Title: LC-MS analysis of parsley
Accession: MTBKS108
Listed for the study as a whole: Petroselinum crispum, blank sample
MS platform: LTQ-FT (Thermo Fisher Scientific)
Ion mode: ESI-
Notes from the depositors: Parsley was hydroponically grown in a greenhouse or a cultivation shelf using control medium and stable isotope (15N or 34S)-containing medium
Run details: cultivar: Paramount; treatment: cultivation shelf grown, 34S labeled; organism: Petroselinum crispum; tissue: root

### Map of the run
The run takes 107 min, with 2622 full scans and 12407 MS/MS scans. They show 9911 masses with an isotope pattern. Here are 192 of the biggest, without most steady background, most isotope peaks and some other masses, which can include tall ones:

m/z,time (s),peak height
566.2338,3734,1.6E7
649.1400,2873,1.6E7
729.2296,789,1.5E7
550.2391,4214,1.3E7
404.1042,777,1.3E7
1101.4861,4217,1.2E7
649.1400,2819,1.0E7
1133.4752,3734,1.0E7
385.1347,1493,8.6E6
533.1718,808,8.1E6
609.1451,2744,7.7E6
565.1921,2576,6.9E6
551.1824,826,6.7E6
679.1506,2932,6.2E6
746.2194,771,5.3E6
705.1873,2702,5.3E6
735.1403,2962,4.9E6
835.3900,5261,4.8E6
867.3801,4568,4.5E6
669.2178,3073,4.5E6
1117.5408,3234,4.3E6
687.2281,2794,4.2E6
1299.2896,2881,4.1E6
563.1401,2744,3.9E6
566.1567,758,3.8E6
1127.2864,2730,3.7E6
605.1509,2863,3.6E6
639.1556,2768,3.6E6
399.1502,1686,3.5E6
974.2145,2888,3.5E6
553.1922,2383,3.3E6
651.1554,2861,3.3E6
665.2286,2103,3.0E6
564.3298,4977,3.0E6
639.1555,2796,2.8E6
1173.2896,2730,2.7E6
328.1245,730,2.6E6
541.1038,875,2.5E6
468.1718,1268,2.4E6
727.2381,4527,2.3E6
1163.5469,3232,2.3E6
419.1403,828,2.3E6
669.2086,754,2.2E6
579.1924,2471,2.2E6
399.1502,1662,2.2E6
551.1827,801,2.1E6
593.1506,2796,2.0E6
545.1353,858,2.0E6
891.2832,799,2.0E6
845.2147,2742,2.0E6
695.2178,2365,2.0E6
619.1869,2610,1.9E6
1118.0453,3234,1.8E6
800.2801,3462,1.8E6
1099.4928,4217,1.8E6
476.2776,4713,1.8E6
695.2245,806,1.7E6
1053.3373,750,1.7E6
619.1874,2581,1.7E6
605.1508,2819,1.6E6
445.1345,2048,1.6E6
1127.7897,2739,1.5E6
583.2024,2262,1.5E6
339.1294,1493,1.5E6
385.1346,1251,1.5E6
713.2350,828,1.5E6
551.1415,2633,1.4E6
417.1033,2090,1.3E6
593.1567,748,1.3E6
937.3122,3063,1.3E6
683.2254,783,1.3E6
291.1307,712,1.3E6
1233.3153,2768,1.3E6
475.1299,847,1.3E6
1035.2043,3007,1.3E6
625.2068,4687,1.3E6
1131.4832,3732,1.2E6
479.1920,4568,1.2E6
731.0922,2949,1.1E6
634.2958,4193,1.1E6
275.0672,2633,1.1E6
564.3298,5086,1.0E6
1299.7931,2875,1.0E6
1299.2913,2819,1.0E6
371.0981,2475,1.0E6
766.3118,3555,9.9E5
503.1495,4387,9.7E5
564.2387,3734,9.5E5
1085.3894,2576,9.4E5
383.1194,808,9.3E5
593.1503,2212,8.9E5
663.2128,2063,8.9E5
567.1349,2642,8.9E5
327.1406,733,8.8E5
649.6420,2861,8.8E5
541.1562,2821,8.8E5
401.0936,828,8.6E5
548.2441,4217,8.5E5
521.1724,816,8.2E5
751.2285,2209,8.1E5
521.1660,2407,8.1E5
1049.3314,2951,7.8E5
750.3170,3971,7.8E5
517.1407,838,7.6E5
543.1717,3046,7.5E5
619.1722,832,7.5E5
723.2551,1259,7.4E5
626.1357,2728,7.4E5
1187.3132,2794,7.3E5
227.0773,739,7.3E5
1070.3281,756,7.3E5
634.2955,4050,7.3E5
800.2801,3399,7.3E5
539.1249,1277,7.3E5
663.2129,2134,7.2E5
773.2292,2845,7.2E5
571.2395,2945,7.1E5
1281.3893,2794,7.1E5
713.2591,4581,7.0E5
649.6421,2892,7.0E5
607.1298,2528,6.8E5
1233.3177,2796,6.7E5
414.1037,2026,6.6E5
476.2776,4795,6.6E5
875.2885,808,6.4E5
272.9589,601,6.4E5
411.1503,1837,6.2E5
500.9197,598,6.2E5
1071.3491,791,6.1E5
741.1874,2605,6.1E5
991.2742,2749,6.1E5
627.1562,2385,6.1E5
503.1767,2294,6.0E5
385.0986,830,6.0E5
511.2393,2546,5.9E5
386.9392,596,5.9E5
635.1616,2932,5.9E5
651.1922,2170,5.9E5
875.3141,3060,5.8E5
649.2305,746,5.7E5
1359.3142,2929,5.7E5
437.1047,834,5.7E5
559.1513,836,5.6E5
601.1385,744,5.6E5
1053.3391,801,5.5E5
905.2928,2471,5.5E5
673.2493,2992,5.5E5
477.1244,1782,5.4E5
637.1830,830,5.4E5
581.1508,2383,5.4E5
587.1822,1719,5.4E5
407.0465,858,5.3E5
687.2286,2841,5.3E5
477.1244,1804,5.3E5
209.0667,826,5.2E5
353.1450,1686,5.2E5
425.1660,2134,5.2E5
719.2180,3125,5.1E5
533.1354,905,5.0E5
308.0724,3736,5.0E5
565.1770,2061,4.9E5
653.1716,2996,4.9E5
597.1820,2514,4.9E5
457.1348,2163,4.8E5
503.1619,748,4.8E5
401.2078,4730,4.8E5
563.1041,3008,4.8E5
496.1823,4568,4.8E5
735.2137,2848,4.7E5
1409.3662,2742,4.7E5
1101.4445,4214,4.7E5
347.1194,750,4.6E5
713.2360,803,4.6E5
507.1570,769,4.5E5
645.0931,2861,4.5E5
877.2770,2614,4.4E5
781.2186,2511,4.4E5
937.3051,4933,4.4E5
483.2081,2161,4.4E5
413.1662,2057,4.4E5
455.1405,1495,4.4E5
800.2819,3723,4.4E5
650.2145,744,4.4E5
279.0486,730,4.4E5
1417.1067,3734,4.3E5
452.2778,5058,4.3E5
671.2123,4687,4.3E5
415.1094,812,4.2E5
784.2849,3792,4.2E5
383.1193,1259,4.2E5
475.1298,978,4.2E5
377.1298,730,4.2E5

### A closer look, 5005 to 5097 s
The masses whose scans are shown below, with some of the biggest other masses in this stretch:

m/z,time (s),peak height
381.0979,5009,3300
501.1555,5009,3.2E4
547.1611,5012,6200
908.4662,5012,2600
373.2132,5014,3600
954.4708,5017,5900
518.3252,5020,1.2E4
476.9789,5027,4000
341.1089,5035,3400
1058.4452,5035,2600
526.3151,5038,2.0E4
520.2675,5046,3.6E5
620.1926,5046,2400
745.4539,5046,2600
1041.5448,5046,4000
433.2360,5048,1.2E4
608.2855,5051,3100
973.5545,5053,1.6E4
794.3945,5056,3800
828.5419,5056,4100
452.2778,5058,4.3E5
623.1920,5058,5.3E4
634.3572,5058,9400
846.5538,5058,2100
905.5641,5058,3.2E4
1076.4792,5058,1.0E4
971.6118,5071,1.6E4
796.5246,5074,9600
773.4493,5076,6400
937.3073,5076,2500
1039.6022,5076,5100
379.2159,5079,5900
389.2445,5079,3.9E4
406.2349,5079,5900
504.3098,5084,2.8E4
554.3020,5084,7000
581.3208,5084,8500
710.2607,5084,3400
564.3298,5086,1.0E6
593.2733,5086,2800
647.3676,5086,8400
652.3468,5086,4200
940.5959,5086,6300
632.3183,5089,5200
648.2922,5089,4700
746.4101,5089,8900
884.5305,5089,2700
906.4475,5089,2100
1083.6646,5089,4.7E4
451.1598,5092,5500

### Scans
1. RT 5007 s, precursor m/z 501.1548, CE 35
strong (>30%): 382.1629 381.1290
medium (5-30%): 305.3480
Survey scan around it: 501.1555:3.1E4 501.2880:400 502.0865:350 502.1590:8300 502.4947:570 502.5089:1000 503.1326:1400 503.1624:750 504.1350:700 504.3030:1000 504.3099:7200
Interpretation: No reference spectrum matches. Tentative formulas, best first: C21H29N2O10S-, score 0.34.

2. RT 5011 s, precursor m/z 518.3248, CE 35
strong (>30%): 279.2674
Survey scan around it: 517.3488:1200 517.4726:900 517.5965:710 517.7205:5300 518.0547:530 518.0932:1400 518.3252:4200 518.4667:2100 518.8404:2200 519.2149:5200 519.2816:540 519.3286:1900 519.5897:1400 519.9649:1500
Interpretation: Best ion formula, uncertain: C26H49NO7P-. A better scan would help confirm this. The spectrum may be mixed.

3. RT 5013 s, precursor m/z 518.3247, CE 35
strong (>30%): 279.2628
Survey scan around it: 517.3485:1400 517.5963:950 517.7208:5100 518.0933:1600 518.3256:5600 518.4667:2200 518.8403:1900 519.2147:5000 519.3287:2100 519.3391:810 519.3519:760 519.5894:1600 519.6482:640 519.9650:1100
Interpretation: Best ion formula, uncertain: C26H49NO7P-. A better scan would help confirm this. Much of the strong signal is not assigned to this ion. The spectrum may be mixed.

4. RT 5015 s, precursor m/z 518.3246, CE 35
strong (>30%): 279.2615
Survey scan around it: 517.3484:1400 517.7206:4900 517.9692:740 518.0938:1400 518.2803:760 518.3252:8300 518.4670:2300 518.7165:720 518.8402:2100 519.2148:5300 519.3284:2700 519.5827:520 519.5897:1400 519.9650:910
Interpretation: Best ion formula, uncertain: C26H49NO7P-. A better scan would help confirm this. Much of the strong signal is not assigned to this ion. The spectrum may be mixed.

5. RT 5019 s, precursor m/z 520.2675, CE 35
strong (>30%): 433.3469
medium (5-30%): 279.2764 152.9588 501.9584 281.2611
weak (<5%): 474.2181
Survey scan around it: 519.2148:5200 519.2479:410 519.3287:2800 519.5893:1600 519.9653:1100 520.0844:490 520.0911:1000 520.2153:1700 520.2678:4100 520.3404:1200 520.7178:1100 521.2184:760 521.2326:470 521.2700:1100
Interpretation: Best ion formula, uncertain: C24H43NO9P-. A better scan would help confirm this. Much of the strong signal is not assigned to this ion. The spectrum may be mixed.

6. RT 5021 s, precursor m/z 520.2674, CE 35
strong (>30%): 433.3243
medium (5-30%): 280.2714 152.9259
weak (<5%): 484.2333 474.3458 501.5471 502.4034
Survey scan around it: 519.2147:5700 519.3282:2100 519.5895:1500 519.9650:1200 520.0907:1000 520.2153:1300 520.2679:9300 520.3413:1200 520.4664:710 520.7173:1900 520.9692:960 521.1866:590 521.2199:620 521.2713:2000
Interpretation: Best ion formula, uncertain: C24H43NO9P-. A better scan would help confirm this. Much of the strong signal is not assigned to this ion. The spectrum may be mixed.

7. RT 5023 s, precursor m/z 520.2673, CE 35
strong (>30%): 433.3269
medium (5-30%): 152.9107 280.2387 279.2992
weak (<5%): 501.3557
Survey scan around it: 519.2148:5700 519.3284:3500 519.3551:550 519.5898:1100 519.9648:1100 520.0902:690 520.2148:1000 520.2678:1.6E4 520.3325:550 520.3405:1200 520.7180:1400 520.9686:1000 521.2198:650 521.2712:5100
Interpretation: Best ion formula, uncertain: C24H43NO9P-. A better scan would help confirm this. Much of the strong signal is not assigned to this ion.

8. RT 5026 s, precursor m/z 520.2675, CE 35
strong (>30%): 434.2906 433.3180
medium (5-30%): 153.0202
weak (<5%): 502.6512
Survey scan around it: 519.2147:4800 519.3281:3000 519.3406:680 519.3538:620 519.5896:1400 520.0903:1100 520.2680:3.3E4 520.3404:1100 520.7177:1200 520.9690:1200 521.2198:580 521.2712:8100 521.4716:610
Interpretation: Best ion formula, uncertain: C24H43NO9P-. A better scan would help confirm this.

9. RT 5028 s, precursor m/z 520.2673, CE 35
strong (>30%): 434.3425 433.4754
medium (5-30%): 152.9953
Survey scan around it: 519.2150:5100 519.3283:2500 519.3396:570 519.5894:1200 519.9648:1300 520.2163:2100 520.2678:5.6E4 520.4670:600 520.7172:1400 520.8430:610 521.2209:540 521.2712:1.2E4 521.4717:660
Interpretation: Best ion formula, uncertain: C24H43NO9P-. Much of the strong signal is not assigned to this ion.

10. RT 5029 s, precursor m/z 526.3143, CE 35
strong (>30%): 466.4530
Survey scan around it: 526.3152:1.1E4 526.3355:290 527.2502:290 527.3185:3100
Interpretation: Best ion formula, uncertain: C24H49NO9P-. A better scan would help confirm this. Much of the strong signal is not assigned to this ion.

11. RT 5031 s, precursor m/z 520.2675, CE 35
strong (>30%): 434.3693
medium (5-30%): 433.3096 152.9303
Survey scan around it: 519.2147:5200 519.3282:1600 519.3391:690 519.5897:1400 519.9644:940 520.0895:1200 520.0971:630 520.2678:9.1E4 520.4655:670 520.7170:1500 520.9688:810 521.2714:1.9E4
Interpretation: Best ion formula, uncertain: C24H43NO9P-. A better scan would help confirm this. Much of the strong signal is not assigned to this ion.

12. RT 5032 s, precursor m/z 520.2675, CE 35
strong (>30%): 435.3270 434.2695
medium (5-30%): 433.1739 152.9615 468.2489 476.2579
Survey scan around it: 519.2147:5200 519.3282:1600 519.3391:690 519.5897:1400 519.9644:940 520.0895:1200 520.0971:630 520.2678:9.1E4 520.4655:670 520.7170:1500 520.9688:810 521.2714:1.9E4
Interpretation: Best ion formula, uncertain: C24H43NO9P-. A better scan would help confirm this. Much of the strong signal is not assigned to this ion.

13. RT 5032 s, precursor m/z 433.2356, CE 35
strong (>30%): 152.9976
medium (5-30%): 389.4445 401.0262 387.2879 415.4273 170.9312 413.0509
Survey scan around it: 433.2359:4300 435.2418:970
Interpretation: Best ion formula, uncertain: C21H38O7P-. Much of the strong signal is not assigned to this ion.

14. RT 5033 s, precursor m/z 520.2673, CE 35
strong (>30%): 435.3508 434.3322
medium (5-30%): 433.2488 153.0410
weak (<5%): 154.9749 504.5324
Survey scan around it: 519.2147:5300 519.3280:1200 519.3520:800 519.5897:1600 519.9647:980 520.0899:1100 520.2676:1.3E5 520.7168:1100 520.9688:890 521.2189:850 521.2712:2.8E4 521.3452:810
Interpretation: Best ion formula, uncertain: C24H43NO9P-. A better scan would help confirm this. Much of the strong signal is not assigned to this ion.

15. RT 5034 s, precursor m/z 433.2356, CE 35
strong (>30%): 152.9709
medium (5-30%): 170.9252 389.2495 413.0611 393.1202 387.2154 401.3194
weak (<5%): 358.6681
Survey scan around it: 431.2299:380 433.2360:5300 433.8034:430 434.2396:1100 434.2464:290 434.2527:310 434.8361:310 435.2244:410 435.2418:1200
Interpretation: Best ion formula, uncertain: C21H38O7P-. A better scan would help confirm this. Much of the strong signal is not assigned to this ion.

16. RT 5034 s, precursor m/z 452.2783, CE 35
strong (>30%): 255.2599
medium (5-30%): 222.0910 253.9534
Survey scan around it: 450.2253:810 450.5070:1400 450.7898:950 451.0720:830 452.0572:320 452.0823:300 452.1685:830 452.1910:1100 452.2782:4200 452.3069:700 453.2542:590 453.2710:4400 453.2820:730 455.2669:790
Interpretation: Best ion formula, uncertain: C21H43NO7P-. A better scan would help confirm this. Much of the strong signal is not assigned to this ion.

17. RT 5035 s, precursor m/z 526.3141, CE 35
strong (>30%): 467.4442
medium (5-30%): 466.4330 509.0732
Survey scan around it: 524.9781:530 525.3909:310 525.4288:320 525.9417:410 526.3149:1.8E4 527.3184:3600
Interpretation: Best ion formula, uncertain: C24H49NO9P-. Much of the strong signal is not assigned to this ion.

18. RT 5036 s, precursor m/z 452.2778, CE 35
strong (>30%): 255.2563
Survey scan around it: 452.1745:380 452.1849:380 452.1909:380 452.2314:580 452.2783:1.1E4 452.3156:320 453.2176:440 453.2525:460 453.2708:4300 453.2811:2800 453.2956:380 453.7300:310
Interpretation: A weak lead: LPE 16:0, C21H44NO7P, [M-H]-. A better scan would help confirm this. Estimated probability 0.61.

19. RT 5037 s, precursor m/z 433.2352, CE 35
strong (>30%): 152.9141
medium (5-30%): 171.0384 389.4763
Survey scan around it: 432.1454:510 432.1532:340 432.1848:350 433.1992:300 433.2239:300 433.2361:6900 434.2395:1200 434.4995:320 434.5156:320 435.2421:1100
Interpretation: Best ion formula, uncertain: C21H38O7P-. A better scan would help confirm this. Much of the strong signal is not assigned to this ion.

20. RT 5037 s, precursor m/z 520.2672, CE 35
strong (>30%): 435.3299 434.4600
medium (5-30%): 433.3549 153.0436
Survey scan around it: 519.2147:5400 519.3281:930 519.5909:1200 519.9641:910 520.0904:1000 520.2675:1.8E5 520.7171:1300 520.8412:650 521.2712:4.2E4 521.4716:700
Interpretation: The ion is C24H43NO9P-. A better scan would help confirm this. Much of the strong signal is not assigned to this ion.

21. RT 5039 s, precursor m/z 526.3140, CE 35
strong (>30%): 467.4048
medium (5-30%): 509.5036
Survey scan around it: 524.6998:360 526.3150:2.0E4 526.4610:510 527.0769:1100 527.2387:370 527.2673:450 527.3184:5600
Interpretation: Best ion formula, uncertain: C24H49NO9P-. A better scan would help confirm this. Much of the strong signal is not assigned to this ion.

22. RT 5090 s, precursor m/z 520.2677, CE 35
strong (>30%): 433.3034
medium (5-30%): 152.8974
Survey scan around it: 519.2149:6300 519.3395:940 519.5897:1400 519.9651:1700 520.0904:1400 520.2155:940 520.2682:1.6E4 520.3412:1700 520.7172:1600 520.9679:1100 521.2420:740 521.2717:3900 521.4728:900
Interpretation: Best ion formula, uncertain: C24H43NO9P-. A better scan would help confirm this.

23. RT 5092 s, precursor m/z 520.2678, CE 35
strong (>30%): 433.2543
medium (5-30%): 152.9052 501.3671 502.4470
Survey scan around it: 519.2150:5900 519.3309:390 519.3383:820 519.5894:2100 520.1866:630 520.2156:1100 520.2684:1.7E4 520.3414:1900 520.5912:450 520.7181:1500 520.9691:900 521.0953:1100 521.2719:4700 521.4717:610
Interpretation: Best ion formula, uncertain: C24H43NO9P-. A better scan would help confirm this.

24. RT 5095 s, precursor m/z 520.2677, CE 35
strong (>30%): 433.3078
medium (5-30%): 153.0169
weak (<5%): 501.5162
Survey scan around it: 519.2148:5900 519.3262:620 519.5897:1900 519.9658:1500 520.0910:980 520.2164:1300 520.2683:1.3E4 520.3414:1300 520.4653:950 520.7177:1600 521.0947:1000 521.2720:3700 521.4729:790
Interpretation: Best ion formula, uncertain: C24H43NO9P-. A better scan would help confirm this.

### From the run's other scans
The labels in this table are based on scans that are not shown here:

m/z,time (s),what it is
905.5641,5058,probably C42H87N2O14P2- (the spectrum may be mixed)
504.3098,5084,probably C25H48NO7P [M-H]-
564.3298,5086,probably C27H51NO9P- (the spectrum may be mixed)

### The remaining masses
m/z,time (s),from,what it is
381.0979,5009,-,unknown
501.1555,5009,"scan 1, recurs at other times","unknown (perhaps background, or a peak's tail)"
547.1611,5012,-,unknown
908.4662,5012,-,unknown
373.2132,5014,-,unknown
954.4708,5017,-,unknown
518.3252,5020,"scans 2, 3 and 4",tentatively C26H49NO7P- (the spectrum may be mixed)
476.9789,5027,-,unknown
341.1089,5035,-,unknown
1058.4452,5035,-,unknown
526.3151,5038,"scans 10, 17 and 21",tentatively C24H49NO9P- (the spectrum may be mixed)
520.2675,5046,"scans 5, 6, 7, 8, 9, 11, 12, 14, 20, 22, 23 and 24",tentatively C24H43NO9P- (the spectrum may be mixed)
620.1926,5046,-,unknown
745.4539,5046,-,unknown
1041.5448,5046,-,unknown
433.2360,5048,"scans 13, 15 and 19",tentatively C21H38O7P- (the spectrum may be mixed)
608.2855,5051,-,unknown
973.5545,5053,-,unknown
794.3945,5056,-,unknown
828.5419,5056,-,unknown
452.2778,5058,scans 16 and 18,"tentatively LPE 16:0, C21H44NO7P [M-H]-"
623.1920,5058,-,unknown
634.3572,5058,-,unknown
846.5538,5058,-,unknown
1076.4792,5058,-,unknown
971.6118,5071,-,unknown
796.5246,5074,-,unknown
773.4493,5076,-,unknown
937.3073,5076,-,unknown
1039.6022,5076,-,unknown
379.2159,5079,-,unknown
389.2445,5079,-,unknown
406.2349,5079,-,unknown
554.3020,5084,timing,probably [M+Cl]- of the molecule that gives 564.3298 (C26H50NO7P)
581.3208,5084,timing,probably [M+NO3]- of the molecule that gives 564.3298 (C26H50NO7P)
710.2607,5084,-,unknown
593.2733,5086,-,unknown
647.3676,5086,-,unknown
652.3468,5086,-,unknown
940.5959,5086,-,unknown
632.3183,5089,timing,probably [M+HCOO+HCOONa]- of the molecule that gives 564.3298 (C26H50NO7P)
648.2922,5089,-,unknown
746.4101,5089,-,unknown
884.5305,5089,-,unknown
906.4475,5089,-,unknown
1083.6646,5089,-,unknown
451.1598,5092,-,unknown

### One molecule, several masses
- At 5086 s, 4 masses probably come from one molecule, C26H50NO7P: 564.3298 [M+HCOO]-, 554.3020 [M+Cl]-, 581.3208 [M+NO3]- and 632.3183 [M+HCOO+HCOONa]-.